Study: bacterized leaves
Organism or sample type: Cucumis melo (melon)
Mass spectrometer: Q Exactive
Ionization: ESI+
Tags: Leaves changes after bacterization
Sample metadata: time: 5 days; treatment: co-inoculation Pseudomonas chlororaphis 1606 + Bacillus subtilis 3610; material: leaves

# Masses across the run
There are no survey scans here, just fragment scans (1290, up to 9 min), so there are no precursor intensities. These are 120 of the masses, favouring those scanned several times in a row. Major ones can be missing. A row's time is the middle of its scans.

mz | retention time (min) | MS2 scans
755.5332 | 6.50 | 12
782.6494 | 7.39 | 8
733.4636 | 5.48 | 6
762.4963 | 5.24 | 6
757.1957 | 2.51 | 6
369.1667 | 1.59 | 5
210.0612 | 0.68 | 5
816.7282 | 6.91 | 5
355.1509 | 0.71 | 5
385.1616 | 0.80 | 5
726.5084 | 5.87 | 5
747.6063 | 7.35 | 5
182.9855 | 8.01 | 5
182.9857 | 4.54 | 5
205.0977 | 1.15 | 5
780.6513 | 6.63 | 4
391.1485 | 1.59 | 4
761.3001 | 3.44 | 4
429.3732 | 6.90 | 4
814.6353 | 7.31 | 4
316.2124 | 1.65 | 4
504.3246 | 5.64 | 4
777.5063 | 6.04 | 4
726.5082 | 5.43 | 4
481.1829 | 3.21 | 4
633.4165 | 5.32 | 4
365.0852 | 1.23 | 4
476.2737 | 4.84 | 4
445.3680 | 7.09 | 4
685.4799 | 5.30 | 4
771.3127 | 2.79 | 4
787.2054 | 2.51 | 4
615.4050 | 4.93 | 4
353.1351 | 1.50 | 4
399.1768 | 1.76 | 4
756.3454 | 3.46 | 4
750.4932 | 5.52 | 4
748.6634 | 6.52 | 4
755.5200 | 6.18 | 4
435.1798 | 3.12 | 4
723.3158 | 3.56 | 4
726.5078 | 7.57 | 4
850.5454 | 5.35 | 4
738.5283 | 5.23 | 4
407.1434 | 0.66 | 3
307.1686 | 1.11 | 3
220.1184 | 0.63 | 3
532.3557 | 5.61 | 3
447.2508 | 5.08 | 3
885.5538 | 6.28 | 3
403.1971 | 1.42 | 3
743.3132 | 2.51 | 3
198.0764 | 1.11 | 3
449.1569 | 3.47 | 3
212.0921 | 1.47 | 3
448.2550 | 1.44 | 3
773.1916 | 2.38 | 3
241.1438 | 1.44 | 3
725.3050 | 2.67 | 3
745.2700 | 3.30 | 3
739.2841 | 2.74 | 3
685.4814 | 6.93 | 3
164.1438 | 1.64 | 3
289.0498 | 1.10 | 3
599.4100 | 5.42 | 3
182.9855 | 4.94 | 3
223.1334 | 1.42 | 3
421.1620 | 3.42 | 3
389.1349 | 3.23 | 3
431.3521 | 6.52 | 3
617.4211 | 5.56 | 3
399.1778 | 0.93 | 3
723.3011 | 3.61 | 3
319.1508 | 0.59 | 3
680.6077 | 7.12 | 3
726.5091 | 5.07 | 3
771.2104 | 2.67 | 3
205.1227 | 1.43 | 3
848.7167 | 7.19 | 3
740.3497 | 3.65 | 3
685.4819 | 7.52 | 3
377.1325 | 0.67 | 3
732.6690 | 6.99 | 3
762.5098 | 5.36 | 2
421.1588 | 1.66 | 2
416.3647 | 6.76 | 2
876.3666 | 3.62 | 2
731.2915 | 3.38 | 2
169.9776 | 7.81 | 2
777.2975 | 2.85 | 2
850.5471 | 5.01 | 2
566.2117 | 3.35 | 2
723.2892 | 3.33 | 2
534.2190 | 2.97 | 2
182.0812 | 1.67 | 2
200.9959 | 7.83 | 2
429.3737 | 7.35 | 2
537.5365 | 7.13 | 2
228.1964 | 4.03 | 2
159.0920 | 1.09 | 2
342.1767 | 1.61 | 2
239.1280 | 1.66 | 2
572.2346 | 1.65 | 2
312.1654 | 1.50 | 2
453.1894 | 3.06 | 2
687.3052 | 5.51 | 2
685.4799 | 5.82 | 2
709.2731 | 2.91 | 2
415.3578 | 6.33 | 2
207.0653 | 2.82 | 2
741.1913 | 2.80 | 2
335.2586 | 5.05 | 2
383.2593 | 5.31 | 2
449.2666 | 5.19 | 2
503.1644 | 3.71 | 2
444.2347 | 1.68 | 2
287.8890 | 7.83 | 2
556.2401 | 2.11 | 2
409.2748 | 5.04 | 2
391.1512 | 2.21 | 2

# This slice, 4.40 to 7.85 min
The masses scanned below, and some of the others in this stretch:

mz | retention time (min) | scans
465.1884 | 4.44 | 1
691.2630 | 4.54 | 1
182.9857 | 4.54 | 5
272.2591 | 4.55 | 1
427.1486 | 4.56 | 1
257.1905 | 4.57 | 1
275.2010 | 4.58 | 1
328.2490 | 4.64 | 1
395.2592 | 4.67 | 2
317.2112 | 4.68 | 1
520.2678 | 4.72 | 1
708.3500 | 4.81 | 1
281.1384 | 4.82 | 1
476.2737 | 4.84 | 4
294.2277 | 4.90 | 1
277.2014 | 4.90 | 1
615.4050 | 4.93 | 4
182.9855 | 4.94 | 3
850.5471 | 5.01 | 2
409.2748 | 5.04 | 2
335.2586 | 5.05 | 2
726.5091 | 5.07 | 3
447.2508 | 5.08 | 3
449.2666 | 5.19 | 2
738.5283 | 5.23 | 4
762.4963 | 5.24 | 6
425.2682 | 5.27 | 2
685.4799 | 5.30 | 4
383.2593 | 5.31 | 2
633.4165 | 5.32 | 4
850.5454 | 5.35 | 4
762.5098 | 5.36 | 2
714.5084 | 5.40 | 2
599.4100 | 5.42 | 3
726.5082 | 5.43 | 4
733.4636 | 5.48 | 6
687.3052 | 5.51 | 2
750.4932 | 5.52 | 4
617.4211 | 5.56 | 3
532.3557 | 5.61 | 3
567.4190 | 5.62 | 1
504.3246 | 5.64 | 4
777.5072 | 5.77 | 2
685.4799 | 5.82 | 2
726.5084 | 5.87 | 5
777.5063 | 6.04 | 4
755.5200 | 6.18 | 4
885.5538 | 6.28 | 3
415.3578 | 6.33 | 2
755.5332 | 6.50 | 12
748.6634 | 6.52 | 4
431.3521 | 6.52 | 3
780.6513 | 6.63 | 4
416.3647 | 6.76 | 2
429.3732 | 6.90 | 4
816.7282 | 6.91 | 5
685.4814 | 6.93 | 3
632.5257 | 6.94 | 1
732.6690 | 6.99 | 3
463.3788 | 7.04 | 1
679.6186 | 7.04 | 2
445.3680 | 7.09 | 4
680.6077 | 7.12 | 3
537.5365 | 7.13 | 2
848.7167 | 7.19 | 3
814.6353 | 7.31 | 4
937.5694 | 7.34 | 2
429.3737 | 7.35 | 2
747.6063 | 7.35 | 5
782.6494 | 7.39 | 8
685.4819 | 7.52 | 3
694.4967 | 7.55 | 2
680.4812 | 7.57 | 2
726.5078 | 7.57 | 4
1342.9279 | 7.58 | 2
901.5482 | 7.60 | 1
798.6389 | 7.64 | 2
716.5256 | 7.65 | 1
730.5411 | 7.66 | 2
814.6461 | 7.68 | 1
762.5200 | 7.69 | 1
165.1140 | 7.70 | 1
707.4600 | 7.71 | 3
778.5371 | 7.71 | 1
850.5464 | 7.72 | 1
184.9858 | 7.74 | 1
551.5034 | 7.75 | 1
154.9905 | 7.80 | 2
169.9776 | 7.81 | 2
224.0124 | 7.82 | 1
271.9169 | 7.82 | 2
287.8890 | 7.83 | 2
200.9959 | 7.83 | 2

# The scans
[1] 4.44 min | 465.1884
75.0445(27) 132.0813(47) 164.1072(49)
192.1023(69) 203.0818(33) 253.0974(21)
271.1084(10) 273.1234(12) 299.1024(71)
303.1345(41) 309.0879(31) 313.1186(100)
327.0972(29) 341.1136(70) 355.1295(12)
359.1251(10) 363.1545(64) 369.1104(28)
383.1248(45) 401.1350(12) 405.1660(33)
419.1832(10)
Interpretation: Likely metal adduct ion.

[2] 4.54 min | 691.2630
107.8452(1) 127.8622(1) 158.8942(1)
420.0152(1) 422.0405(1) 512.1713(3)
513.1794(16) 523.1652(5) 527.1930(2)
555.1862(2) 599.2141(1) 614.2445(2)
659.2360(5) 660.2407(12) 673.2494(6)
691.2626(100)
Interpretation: C34H34F3N8O5+ fits the precursor's mass; [M+H]+ of C34H33F3N8O5. Structure not assigned.
Annotated peaks:
- 659.2360 C33H30F3N8O4+ (CH4O lost)
- 660.2407 C33H31F3N8O4+•
- 673.2494 C34H32F3N8O4+ (H2O lost)
- 691.2626 C34H34F3N8O5+ precursor

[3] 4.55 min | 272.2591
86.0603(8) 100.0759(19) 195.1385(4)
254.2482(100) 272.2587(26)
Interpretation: Ion C16H34NO2+, likely [M+H]+ of C16H33NO2; structure open.
Annotated peaks:
- 86.0603 C4H8NO+ (C12H26O lost)
- 100.0759 C5H10NO+ (C11H24O lost)
- 254.2482 C16H32NO+ (H2O lost)
- 272.2587 C16H34NO2+ precursor
Possible structures for C16H33NO2 [M+H]+ (probability):
- CCCCCCCCCCCCN1CCOC(O)C1 (in silico) (0.11)
- other (0.89)

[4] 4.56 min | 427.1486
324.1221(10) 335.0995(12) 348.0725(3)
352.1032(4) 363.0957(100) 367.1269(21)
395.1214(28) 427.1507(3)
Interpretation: Best ion formula, uncertain: C20H24N2NaO7+. Another ion of the same compound would help confirm this.
Annotated peaks:
- 335.0995 C17H16N2NaO4+ (C3H8O3 lost)
- 367.1269 C18H20N2NaO5+ (C2H4O2 lost)
- 395.1214 C19H20N2NaO6+ (CH4O lost)
- 427.1507 C20H24N2NaO7+ precursor

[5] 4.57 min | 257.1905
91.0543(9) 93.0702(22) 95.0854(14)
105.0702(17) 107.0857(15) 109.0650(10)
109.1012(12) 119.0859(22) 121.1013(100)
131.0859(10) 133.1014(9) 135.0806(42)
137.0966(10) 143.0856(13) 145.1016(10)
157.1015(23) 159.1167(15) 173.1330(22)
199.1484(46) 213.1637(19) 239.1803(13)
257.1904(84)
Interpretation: Composition C18H25O+; not identified further. Class: Prenol lipids.
Annotated peaks:
- 91.0543 C7H7+ (C11H18O lost)
- 93.0702 C7H9+ (C11H16O lost)
- 95.0854 C7H11+ (C11H14O lost)
- 105.0702 C8H9+ (C10H16O lost)
- 107.0857 C8H11+ (C10H14O lost)
- 109.0650 C7H9O+ (C11H16 lost)
- 109.1012 C8H13+ (C10H12O lost)
- 119.0859 C9H11+ (C9H14O lost)
- 121.1013 C9H13+ (C9H12O lost)
- 131.0859 C10H11+ (C8H14O lost)
- 133.1014 C10H13+ (C8H12O lost)
- 135.0806 C9H11O+ (C9H14 lost)
- 137.0966 C9H13O+ (C9H12 lost)
- 143.0856 C11H11+ (C7H14O lost)
- 145.1016 C11H13+ (C7H12O lost)
- 157.1015 C12H13+ (C6H12O lost)
- 159.1167 C12H15+ (C6H10O lost)
- 173.1330 C13H17+ (C5H8O lost)
- 199.1484 C15H19+ (C3H6O lost)
- 213.1637 C16H21+ (C2H4O lost)
- 239.1803 C18H23+ (H2O lost)
- 257.1904 C18H25O+ precursor

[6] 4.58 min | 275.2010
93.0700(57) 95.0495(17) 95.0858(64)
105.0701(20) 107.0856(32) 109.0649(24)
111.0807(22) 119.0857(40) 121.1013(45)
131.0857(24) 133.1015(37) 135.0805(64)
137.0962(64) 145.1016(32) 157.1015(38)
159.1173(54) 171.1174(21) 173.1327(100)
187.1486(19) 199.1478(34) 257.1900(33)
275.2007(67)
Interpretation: Composition C18H27O2+; not identified further. Class: Prenol lipids.
Annotated peaks:
- 93.0700 C7H9+ (C11H18O2 lost)
- 95.0495 C6H7O+ (C12H20O lost)
- 95.0858 C7H11+ (C11H16O2 lost)
- 105.0701 C8H9+ (C10H18O2 lost)
- 107.0856 C8H11+ (C10H16O2 lost)
- 109.0649 C7H9O+ (C11H18O lost)
- 111.0807 C7H11O+ (C11H16O lost)
- 119.0857 C9H11+ (C9H16O2 lost)
- 121.1013 C9H13+ (C9H14O2 lost)
- 131.0857 C10H11+ (C8H16O2 lost)
- 133.1015 C10H13+ (C8H14O2 lost)
- 135.0805 C9H11O+ (C9H16O lost)
- 137.0962 C9H13O+ (C9H14O lost)
- 145.1016 C11H13+ (C7H14O2 lost)
- 157.1015 C12H13+ (C6H14O2 lost)
- 159.1173 C12H15+ (C6H12O2 lost)
- 171.1174 C13H15+ (C5H12O2 lost)
- 173.1327 C13H17+ (C5H10O2 lost)
- 187.1486 C14H19+ (C4H8O2 lost)
- 199.1478 C15H19+ (C3H8O2 lost)
- 257.1900 C18H25O+ (H2O lost)
- 275.2007 C18H27O2+ precursor

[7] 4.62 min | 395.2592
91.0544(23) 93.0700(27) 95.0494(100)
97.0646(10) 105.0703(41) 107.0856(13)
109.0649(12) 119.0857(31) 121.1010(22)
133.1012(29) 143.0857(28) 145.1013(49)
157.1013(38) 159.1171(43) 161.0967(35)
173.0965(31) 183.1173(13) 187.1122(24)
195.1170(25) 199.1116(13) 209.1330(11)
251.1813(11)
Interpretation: Composition C26H35O3+; not identified further.
Annotated peaks:
- 91.0544 C7H7+
- 93.0700 C7H9+
- 95.0494 C6H7O+
- 97.0646 C6H9O+
- 105.0703 C8H9+
- 107.0856 C8H11+
- 109.0649 C7H9O+
- 119.0857 C9H11+
- 121.1010 C9H13+
- 133.1012 C10H13+
- 143.0857 C11H11+
- 145.1013 C11H13+
- 157.1013 C12H13+
- 159.1171 C12H15+
- 161.0967 C11H13O+
- 173.0965 C12H13O+
- 183.1173 C14H15+
- 187.1122 C13H15O+
- 195.1170 C15H15+
- 199.1116 C14H15O+ (C12H20O2 lost)
- 209.1330 C16H17+ (C10H18O3 lost)

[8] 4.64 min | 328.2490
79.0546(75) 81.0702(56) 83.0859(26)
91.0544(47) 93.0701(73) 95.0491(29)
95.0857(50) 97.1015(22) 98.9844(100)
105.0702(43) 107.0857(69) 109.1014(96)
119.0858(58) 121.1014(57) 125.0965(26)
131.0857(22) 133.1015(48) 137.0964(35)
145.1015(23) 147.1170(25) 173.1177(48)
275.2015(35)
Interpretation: Ion C18H34NO4+, likely [M+NH4]+ of C18H30O4; structure open.
Annotated peaks:
- 79.0546 C6H7+
- 81.0702 C6H9+
- 83.0859 C6H11+
- 91.0544 C7H7+
- 93.0701 C7H9+
- 95.0491 C6H7O+
- 95.0857 C7H11+
- 97.1015 C7H13+
- 105.0702 C8H9+
- 107.0857 C8H11+
- 109.1014 C8H13+
- 119.0858 C9H11+
- 121.1014 C9H13+
- 125.0965 C8H13O+
- 131.0857 C10H11+
- 133.1015 C10H13+
- 137.0964 C9H13O+ (C9H21NO3 lost)
- 145.1015 C11H13+
- 147.1170 C11H15+
- 173.1177 C9H17O3+ (C9H17NO lost)
- 275.2015 C18H27O2+ (2 H2O + NH3 lost)

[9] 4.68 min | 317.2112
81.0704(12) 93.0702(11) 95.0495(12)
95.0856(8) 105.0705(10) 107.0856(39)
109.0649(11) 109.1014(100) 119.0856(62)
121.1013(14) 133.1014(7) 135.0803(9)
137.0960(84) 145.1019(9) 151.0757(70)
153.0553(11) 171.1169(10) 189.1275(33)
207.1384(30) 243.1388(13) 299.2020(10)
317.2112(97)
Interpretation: Composition C20H29O3+; not identified further.
Annotated peaks:
- 81.0704 C6H9+
- 93.0702 C7H9+
- 95.0495 C6H7O+
- 95.0856 C7H11+
- 105.0705 C8H9+
- 107.0856 C8H11+
- 109.0649 C7H9O+
- 109.1014 C8H13+
- 119.0856 C9H11+ (C11H18O3 lost)
- 121.1013 C9H13+ (C11H16O3 lost)
- 133.1014 C10H13+ (C10H16O3 lost)
- 135.0803 C9H11O+ (C11H18O2 lost)
- 137.0960 C9H13O+ (C11H16O2 lost)
- 145.1019 C11H13+ (C9H16O3 lost)
- 151.0757 C9H11O2+ (C11H18O lost)
- 153.0553 C8H9O3+ (C12H20 lost)
- 171.1169 C13H15+ (C7H14O3 lost)
- 189.1275 C13H17O+ (C7H12O2 lost)
- 207.1384 C13H19O2+ (C7H10O lost)
- 243.1388 C16H19O2+ (C4H10O lost)
- 299.2020 C20H27O2+ (H2O lost)
- 317.2112 C20H29O3+ precursor

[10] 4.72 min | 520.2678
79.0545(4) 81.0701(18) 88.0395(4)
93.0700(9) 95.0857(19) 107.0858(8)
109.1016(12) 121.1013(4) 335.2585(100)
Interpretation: Composition C24H43NO9P+; not identified further. Class: Glycerophospholipids.
Annotated peaks:
- 81.0701 C6H9+
- 93.0700 C7H9+
- 95.0857 C7H11+
- 107.0858 C8H11+
- 109.1016 C8H13+
- 335.2585 C21H35O3+ (C3H8NO6P lost)

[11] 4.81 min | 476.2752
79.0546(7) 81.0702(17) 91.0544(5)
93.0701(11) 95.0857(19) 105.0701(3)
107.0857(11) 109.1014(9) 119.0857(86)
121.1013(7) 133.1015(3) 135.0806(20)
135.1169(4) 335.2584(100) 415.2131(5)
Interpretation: Composition C23H43NO7P+; not identified further. Class: Glycerophospholipids.
Annotated peaks:
- 79.0546 C6H7+
- 81.0702 C6H9+
- 91.0544 C7H7+
- 93.0701 C7H9+
- 95.0857 C7H11+
- 107.0857 C8H11+
- 109.1014 C8H13+
- 119.0857 C9H11+
- 121.1013 C9H13+
- 135.0806 C9H11O+
- 135.1169 C10H15+
- 335.2584 C21H35O3+ (C2H8NO4P lost)

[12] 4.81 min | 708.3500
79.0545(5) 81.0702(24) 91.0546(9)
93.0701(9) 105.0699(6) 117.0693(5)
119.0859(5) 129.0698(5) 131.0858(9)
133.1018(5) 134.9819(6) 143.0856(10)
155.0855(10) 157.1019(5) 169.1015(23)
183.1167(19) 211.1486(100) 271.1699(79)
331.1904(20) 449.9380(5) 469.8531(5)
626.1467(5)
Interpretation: Tentative formulas, best first: C38H50N3O10+, score 0.13. By mass alone: 169.1015 C13H13+, 157.1019 C12H13+, 155.0855 C12H11+, 143.0856 C11H11+, 133.1018 C10H13+, 131.0858 C10H11+, 105.0699 C8H9+, 93.0701 C7H9+, 91.0546 C7H7+, 81.0702 C6H9+.

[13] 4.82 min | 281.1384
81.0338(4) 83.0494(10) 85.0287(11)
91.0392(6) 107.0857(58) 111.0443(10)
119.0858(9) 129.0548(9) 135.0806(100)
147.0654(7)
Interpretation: Composition C15H21O5+; not identified further.
Annotated peaks:
- 83.0494 C5H7O+ (C10H14O4 lost)
- 85.0287 C4H5O2+ (C11H16O3 lost)
- 91.0392 C3H7O3+ (C12H14O2 lost)
- 107.0857 C8H11+ (C7H10O5 lost)
- 111.0443 C6H7O2+ (C9H14O3 lost)
- 119.0858 C9H11+ (C6H10O5 lost)
- 129.0548 C6H9O3+ (C9H12O2 lost)
- 135.0806 C9H11O+ (C6H10O4 lost)
- 147.0654 C6H11O4+ (C9H10O lost)
Possible structures for C15H22O6 [M+H-H2O]+ (probability):
- Cc1ccc(C2OC(CO)C(O)C(C(O)CO)O2)cc1C (0.09)
- Cc1ccc(C2OCC(O)C(C(O)C(O)CO)O2)c(C)c1 (0.05)
- other (0.86)

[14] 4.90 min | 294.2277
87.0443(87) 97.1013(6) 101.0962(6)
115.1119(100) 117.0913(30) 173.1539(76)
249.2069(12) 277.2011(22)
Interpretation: Ion C14H32NO5+, likely [M+NH4]+ of C14H28O5; structure open.
Annotated peaks:
- 87.0443 C4H7O2+
- 97.1013 C7H13+
- 101.0962 C6H13O+ (C8H19NO4 lost)
- 115.1119 C7H15O+ (C7H17NO4 lost)
- 117.0913 C6H13O2+ (C8H19NO3 lost)
- 173.1539 C10H21O2+ (C4H11NO3 lost)
- 249.2069 C13H29O4+ (CH3NO lost)
- 277.2011 C14H29O5+ (NH3 lost)
Possible structures for C14H28O5 [M+NH4]+ (probability):
- 2-[2-(2-butoxypropoxy)propoxy]propyl formate, CCCCOC(C)COC(C)COC(C)COC=O (0.09)
- CCCCOCC(C)OCC(C)OCC(C)OC=O (in silico) (0.07)
- CCCCOCCCOCCCOCCCOC=O (in silico) (0.03)
- 2-[2-(2-butan-2-yloxypropoxy)propoxy]propyl formate, CCC(C)OC(C)COC(C)COC(C)COC=O (0.03)
- other (0.78)

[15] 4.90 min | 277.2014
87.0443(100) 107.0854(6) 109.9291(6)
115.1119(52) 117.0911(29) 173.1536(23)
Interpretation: Comes out with scan 14, and the two masses fit one molecule, C14H28O5, as [M+NH4]+ there and [M+H]+ here. The ion is then C14H29O5+.
Annotated peaks:
- 87.0443 C4H7O2+ (C10H22O3 lost)
- 107.0854 C8H11+
- 115.1119 C7H15O+ (C7H14O4 lost)
- 117.0911 C6H13O2+ (C8H16O3 lost)
- 173.1536 C10H21O2+ (C4H8O3 lost)

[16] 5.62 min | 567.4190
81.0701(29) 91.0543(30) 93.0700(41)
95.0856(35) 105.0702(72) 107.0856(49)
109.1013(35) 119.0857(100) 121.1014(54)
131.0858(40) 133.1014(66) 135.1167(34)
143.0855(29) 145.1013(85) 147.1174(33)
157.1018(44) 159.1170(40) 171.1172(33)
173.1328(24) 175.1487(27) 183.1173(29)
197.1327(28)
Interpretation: Composition C40H55O2+; not identified further. Class: Prenol lipids.
Annotated peaks:
- 81.0701 C6H9+
- 91.0543 C7H7+
- 93.0700 C7H9+
- 95.0856 C7H11+
- 105.0702 C8H9+
- 107.0856 C8H11+
- 109.1013 C8H13+
- 119.0857 C9H11+
- 121.1014 C9H13+
- 131.0858 C10H11+
- 133.1014 C10H13+
- 135.1167 C10H15+
- 143.0855 C11H11+
- 145.1013 C11H13+
- 147.1174 C11H15+
- 157.1018 C12H13+
- 159.1170 C12H15+
- 171.1172 C13H15+
- 173.1328 C13H17+
- 175.1487 C13H19+
- 183.1173 C14H15+
- 197.1327 C15H17+

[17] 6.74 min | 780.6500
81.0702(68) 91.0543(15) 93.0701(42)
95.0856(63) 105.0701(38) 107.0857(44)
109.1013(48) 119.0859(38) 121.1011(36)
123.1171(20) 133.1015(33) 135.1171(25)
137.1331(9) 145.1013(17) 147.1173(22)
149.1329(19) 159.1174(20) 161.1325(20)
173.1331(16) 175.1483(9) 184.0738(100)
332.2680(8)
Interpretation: By mass alone: 173.1331 C13H17+, 161.1325 C12H17+, 159.1174 C12H15+, 149.1329 C11H17+, 147.1173 C11H15+, 145.1013 C11H13+, 137.1331 C10H17+, 135.1171 C10H15+, 133.1015 C10H13+, 123.1171 C9H15+, 121.1011 C9H13+, 119.0859 C9H11+, 109.1013 C8H13+, 107.0857 C8H11+, 105.0701 C8H9+, 95.0856 C7H11+, 93.0701 C7H9+, 91.0543 C7H7+, 81.0702 C6H9+.

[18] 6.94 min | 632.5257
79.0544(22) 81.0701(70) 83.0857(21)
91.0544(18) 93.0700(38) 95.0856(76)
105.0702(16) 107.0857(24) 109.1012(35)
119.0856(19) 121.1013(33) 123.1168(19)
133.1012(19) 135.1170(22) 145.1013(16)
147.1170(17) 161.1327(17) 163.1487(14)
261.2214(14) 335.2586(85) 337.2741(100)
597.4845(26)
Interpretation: The fragments point to diacylglycerol: DG 18:2_18:3, C39H66O5, [M+NH4]+.
Annotated peaks:
- 79.0544 C6H7+
- 81.0701 C6H9+
- 83.0857 C6H11+
- 91.0544 C7H7+
- 93.0700 C7H9+
- 95.0856 C7H11+
- 105.0702 C8H9+
- 107.0857 C8H11+
- 109.1012 C8H13+
- 119.0856 C9H11+
- 121.1013 C9H13+
- 123.1168 C9H15+
- 133.1012 C10H13+
- 135.1170 C10H15+
- 145.1013 C11H13+
- 147.1170 C11H15+
- 161.1327 C12H17+
- 163.1487 C12H19+
- 261.2214 C18H29O+
- 335.2586 C21H35O3+
- 337.2741 C21H37O3+

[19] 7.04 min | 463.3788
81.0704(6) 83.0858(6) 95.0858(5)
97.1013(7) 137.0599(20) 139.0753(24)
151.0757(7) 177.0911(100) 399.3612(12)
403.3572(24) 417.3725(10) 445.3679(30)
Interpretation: Composition C29H51O4+; not identified further.
Annotated peaks:
- 81.0704 C6H9+
- 83.0858 C6H11+
- 95.0858 C7H11+
- 97.1013 C7H13+
- 137.0599 C8H9O2+
- 139.0753 C8H11O2+
- 151.0757 C9H11O2+
- 177.0911 C11H13O2+
- 399.3612 C28H47O+ (CH2O2 + H2O lost)
- 403.3572 C27H47O2+ (C2H4O2 lost)
- 417.3725 C28H49O2+ (CH2O2 lost)
- 445.3679 C29H49O3+ (H2O lost)

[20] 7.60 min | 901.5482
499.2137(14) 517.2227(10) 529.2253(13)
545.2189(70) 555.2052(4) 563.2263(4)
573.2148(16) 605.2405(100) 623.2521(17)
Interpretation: Ion C55H73N4O7+, likely [M+H]+ of C55H72N4O7; structure open.
Annotated peaks:
- 529.2253 C33H29N4O3+
- 545.2189 C33H29N4O4+
- 573.2148 C34H29N4O5+
- 605.2405 C35H33N4O6+
- 623.2521 C35H35N4O7+

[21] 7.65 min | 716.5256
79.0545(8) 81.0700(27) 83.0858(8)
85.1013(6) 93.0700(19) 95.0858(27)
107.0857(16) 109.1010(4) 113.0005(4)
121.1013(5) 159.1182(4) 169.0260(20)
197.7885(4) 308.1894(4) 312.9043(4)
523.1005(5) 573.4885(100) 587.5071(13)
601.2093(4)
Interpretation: Ion C39H75NO8P+, likely [M+NH4]+ of C39H71O8P; structure open. Class: Glycerophospholipids.
Annotated peaks:
- 79.0545 C6H7+
- 81.0700 C6H9+
- 83.0858 C6H11+
- 85.1013 C6H13+
- 93.0700 C7H9+
- 95.0858 C7H11+
- 107.0857 C8H11+
- 109.1010 C8H13+
- 113.0005 CH6O4P+
- 121.1013 C9H13+
- 169.0260 C4H10O5P+
- 573.4885 C37H65O4+

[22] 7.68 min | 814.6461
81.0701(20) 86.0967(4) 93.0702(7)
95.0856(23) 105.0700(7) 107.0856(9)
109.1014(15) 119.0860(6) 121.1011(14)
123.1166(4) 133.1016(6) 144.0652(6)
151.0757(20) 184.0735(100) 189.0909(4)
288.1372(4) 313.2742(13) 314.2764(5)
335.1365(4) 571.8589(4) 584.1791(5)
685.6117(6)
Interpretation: By mass alone: 144.0652 C6H10NO3+, 133.1016 C10H13+, 121.1011 C9H13+, 119.0860 C9H11+, 109.1014 C8H13+, 107.0856 C8H11+, 105.0700 C8H9+, 95.0856 C7H11+, 93.0702 C7H9+, 81.0701 C6H9+.

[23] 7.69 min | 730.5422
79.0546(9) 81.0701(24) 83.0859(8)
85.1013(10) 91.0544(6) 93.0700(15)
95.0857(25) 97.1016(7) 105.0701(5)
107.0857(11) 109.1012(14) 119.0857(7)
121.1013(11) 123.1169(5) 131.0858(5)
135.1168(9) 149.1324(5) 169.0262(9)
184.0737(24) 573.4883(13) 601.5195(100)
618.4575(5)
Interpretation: Ion C40H77NO8P+, likely [M+H]+ of C40H76NO8P; structure open. Class: Glycerophospholipids.
Annotated peaks:
- 79.0546 C6H7+
- 81.0701 C6H9+
- 83.0859 C6H11+
- 85.1013 C6H13+
- 91.0544 C7H7+
- 93.0700 C7H9+
- 95.0857 C7H11+
- 97.1016 C7H13+
- 105.0701 C8H9+
- 107.0857 C8H11+
- 109.1012 C8H13+
- 119.0857 C9H11+
- 121.1013 C9H13+
- 123.1169 C9H15+
- 131.0858 C10H11+
- 135.1168 C10H15+
- 149.1324 C11H17+
- 169.0262 C4H10O5P+
- 184.0737 C5H15NO4P+
- 573.4883 C37H65O4+
- 601.5195 C39H69O4+
Possible structures for C40H73O8P [M+NH4]+ (probability):
- CCC=CCC=CCC=CCCCCCCCC(=O)OC(COC(=O)CCCCCCCCCCCCCCCCC)COP(=O)(O)OC (0.19)
- other (0.81)

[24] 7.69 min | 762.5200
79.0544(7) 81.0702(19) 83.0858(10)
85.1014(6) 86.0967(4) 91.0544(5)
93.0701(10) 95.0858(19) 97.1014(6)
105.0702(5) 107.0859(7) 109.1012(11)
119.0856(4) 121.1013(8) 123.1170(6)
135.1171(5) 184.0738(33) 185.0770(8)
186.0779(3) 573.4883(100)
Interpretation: By mass alone: 123.1170 C9H15+, 121.1013 C9H13+, 109.1012 C8H13+, 107.0859 C8H11+, 97.1014 C7H13+, 95.0858 C7H11+, 93.0701 C7H9+, 91.0544 C7H7+, 85.1014 C6H13+, 83.0858 C6H11+, 81.0702 C6H9+, 79.0544 C6H7+.

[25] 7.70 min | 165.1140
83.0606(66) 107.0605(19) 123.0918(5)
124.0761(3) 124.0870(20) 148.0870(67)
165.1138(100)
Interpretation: Composition C8H13N4+; not identified further.
Annotated peaks:
- 83.0606 C4H7N2+ (C4H6N2 lost)
- 107.0605 C6H7N2+ (C2H6N2 lost)
- 123.0918 C7H11N2+ (CH2N2 lost)
- 124.0870 C6H10N3+ (C2H3N lost)
- 148.0870 C8H10N3+ (NH3 lost)
- 165.1138 C8H13N4+ precursor

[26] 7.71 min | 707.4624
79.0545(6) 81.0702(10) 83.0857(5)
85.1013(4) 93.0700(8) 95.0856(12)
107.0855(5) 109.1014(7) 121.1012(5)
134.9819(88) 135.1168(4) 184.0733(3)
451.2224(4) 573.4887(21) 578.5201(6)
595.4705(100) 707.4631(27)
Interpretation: Ion C38H69NaO8P+, likely [M+Na]+ of C38H69O8P; structure open. Class: Glycerophospholipids.
Annotated peaks:
- 79.0545 C6H7+
- 81.0702 C6H9+
- 83.0857 C6H11+
- 93.0700 C7H9+
- 95.0856 C7H11+
- 107.0855 C8H11+
- 109.1014 C8H13+
- 121.1012 C9H13+
- 134.9819 CH5NaO4P+
- 451.2224 C22H37NaO6P+
- 573.4887 C37H65O4+ (CH4NaO4P lost)
- 707.4631 C38H69NaO8P+ precursor

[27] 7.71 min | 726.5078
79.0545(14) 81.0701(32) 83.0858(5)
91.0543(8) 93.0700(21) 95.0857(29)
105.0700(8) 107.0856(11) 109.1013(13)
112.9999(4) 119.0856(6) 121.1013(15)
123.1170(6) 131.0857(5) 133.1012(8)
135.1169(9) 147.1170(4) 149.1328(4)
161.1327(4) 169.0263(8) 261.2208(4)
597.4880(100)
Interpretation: [M+NH4]+ of C40H69O8P; a weak lead is CCC=CCC=CCC=CCCCCCCCC(=O)OC(COC(=O)CCCCCCCC=CCC=CCCCCC)COP(=O)(O)OC or something close to it. Class: Glycerophospholipids.
Annotated peaks:
- 79.0545 C6H7+
- 81.0701 C6H9+
- 83.0858 C6H11+
- 91.0543 C7H7+
- 93.0700 C7H9+
- 95.0857 C7H11+
- 105.0700 C8H9+
- 107.0856 C8H11+
- 109.1013 C8H13+
- 119.0856 C9H11+
- 121.1013 C9H13+
- 123.1170 C9H15+
- 131.0857 C10H11+
- 133.1012 C10H13+
- 135.1169 C10H15+
- 147.1170 C11H15+
- 149.1328 C11H17+
- 161.1327 C12H17+
- 169.0263 C4H10O5P+
- 261.2208 C18H29O+

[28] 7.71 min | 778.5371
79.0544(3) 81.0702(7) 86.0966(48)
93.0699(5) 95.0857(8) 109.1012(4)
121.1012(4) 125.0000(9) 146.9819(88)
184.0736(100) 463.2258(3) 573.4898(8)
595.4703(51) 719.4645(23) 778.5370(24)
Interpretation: Composition C42H78NNaO8P+; not identified further. Class: Glycerophospholipids.
Annotated peaks:
- 81.0702 C6H9+
- 86.0966 C5H12N+
- 93.0699 C7H9+
- 95.0857 C7H11+
- 109.1012 C8H13+
- 146.9819 C2H5NaO4P+
- 573.4898 C37H65O4+
- 719.4645 C39H69NaO8P+ (C3H9N lost)
- 778.5370 C42H78NNaO8P+ precursor

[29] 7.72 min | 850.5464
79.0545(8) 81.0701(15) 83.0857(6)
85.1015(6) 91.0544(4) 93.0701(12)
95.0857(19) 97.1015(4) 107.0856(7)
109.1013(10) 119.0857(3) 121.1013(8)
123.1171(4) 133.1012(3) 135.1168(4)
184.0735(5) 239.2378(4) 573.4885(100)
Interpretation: Fragments are those of a phosphatidylinositol. Mass fits PI 34:3, C43H77O13P, as [M+NH4]+.
Annotated peaks:
- 79.0545 C6H7+
- 81.0701 C6H9+
- 83.0857 C6H11+
- 85.1015 C6H13+
- 93.0701 C7H9+
- 95.0857 C7H11+
- 107.0856 C8H11+
- 109.1013 C8H13+
- 121.1013 C9H13+
- 135.1168 C10H15+
- 573.4885 C37H65O4+

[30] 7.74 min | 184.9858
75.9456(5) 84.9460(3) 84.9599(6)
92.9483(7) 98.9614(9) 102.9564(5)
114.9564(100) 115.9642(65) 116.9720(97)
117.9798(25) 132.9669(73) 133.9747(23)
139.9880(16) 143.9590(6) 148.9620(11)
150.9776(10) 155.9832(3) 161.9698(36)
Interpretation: Likely inorganic or metal-containing ion.

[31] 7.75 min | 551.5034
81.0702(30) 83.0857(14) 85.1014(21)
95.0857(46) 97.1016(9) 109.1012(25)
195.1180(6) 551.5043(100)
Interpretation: Composition C35H67O4+; not identified further. Class: Glycerolipids.
Annotated peaks:
- 81.0702 C6H9+
- 83.0857 C6H11+
- 85.1014 C6H13+
- 95.0857 C7H11+
- 97.1016 C7H13+
- 109.1012 C8H13+
- 551.5043 C35H67O4+ precursor

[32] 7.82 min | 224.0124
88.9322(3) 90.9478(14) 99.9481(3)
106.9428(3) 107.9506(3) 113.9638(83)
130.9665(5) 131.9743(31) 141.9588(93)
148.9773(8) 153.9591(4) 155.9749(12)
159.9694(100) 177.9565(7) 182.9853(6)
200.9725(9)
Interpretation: Likely inorganic or metal-containing ion.

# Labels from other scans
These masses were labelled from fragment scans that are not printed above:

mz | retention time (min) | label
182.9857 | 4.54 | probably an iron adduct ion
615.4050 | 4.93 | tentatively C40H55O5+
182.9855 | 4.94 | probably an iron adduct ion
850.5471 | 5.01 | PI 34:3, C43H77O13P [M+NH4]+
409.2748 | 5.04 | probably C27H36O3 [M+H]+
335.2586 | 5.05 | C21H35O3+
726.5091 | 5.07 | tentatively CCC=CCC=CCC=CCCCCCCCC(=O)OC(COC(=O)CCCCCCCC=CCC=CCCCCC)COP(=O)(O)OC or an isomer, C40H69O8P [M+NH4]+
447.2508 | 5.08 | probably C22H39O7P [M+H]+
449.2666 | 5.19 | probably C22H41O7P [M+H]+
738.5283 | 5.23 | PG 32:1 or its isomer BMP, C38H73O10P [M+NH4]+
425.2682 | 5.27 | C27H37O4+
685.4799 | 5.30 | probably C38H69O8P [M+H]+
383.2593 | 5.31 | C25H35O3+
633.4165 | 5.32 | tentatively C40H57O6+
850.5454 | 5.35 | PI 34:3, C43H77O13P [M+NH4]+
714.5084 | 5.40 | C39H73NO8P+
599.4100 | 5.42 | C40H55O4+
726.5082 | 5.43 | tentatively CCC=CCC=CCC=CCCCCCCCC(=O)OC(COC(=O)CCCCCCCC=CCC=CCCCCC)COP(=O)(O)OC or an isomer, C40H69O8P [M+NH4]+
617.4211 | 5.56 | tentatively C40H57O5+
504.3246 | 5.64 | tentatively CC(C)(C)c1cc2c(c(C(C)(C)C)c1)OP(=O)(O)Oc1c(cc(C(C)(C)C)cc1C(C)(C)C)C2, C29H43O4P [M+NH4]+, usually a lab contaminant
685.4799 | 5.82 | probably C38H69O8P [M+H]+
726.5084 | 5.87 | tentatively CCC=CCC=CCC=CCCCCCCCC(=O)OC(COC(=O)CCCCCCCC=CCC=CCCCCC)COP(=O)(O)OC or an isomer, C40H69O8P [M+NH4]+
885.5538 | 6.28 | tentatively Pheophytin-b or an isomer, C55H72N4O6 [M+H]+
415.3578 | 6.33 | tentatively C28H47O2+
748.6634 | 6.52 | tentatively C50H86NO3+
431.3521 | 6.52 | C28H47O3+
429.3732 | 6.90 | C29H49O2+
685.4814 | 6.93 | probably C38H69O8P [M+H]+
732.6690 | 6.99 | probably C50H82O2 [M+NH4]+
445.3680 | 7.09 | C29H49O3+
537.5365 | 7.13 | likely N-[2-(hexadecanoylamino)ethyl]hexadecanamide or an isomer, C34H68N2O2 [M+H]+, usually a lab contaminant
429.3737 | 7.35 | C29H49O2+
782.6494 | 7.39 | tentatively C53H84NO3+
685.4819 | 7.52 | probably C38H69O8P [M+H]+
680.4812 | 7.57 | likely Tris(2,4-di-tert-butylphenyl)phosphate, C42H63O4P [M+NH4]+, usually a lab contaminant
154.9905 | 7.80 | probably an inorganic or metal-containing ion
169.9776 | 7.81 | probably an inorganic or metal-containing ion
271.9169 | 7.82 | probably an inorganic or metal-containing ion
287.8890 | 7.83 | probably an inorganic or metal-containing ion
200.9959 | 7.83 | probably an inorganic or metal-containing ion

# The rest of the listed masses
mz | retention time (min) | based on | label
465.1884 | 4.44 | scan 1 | probably a metal adduct ion
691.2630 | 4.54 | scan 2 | probably C34H33F3N8O5 [M+H]+
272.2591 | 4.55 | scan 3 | probably C16H33NO2 [M+H]+
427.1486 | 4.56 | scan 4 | tentatively C20H24N2NaO7+
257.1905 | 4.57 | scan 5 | C18H25O+
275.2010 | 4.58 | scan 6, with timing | probably [M+H-2H2O]+ of the molecule that gives 328.2490 (C18H30O4)
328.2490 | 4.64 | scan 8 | probably C18H30O4 [M+NH4]+
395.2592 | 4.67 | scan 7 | C26H35O3+
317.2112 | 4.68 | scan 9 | C20H29O3+
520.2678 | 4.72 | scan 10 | C24H43NO9P+
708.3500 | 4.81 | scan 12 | unknown
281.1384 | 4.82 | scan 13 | C15H21O5+
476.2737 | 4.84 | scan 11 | C23H43NO7P+
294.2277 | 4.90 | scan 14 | probably C14H28O5 [M+NH4]+
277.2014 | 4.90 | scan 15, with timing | probably [M+H]+ of the molecule that gives 294.2277 (C14H28O5)
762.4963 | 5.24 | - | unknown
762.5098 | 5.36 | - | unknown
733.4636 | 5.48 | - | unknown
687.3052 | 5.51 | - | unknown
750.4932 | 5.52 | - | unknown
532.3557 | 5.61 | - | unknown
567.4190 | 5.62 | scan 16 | C40H55O2+
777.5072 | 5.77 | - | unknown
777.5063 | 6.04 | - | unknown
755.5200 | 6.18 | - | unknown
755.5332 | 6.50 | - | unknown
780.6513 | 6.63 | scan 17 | unknown
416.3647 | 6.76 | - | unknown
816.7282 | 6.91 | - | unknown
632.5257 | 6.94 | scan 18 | DG 18:2_18:3, C39H66O5 [M+NH4]+
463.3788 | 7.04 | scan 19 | C29H51O4+
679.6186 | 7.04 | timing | probably [M+H-2H2O]+ of the molecule that gives 732.6690 (C50H82O2)
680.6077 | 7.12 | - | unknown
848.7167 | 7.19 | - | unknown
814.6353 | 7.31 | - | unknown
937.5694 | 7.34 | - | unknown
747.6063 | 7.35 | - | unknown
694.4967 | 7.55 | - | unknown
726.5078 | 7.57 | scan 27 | tentatively CCC=CCC=CCC=CCCCCCCCC(=O)OC(COC(=O)CCCCCCCC=CCC=CCCCCC)COP(=O)(O)OC or an isomer, C40H69O8P [M+NH4]+
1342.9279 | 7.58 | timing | probably [2M+NH4]+ of the molecule that gives 680.4812 (likely Tris(2,4-di-tert-butylphenyl)phosphate), usually a lab contaminant
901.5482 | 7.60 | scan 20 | probably C55H72N4O7 [M+H]+
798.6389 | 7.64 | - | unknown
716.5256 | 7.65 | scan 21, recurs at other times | probably C39H71O8P [M+NH4]+ (perhaps background, or a peak's tail)
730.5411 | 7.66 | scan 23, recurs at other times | probably C40H76NO8P [M+H]+ (perhaps background, or a peak's tail)
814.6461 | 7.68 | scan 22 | unknown
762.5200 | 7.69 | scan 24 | unknown
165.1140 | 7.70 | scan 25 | C8H13N4+
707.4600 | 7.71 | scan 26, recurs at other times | probably C38H69O8P [M+Na]+ (perhaps background, or a peak's tail)
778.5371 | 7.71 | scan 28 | C42H78NNaO8P+
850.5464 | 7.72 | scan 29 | PI 34:3, C43H77O13P [M+NH4]+
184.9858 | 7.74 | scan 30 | probably an inorganic or metal-containing ion
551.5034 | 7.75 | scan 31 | C35H67O4+
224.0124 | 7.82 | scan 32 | probably an inorganic or metal-containing ion

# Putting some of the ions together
- At 4.64 min, 2 masses probably come from one molecule, C18H30O4: 328.2490 [M+NH4]+ and 275.2010 [M+H-2H2O]+.
- At 4.90 min, 2 masses probably come from one molecule, C14H28O5: 294.2277 [M+NH4]+ and 277.2014 [M+H]+.
- At 6.99 min, 2 masses probably come from one molecule, C50H82O2: 732.6690 [M+NH4]+ and 679.6186 [M+H-2H2O]+.
- At 7.57 min, 2 masses probably come from one molecule, likely Tris(2,4-di-tert-butylphenyl)phosphate (C42H63O4P), usually a lab contaminant: 680.4812 [M+NH4]+ and 1342.9279 [2M+NH4]+.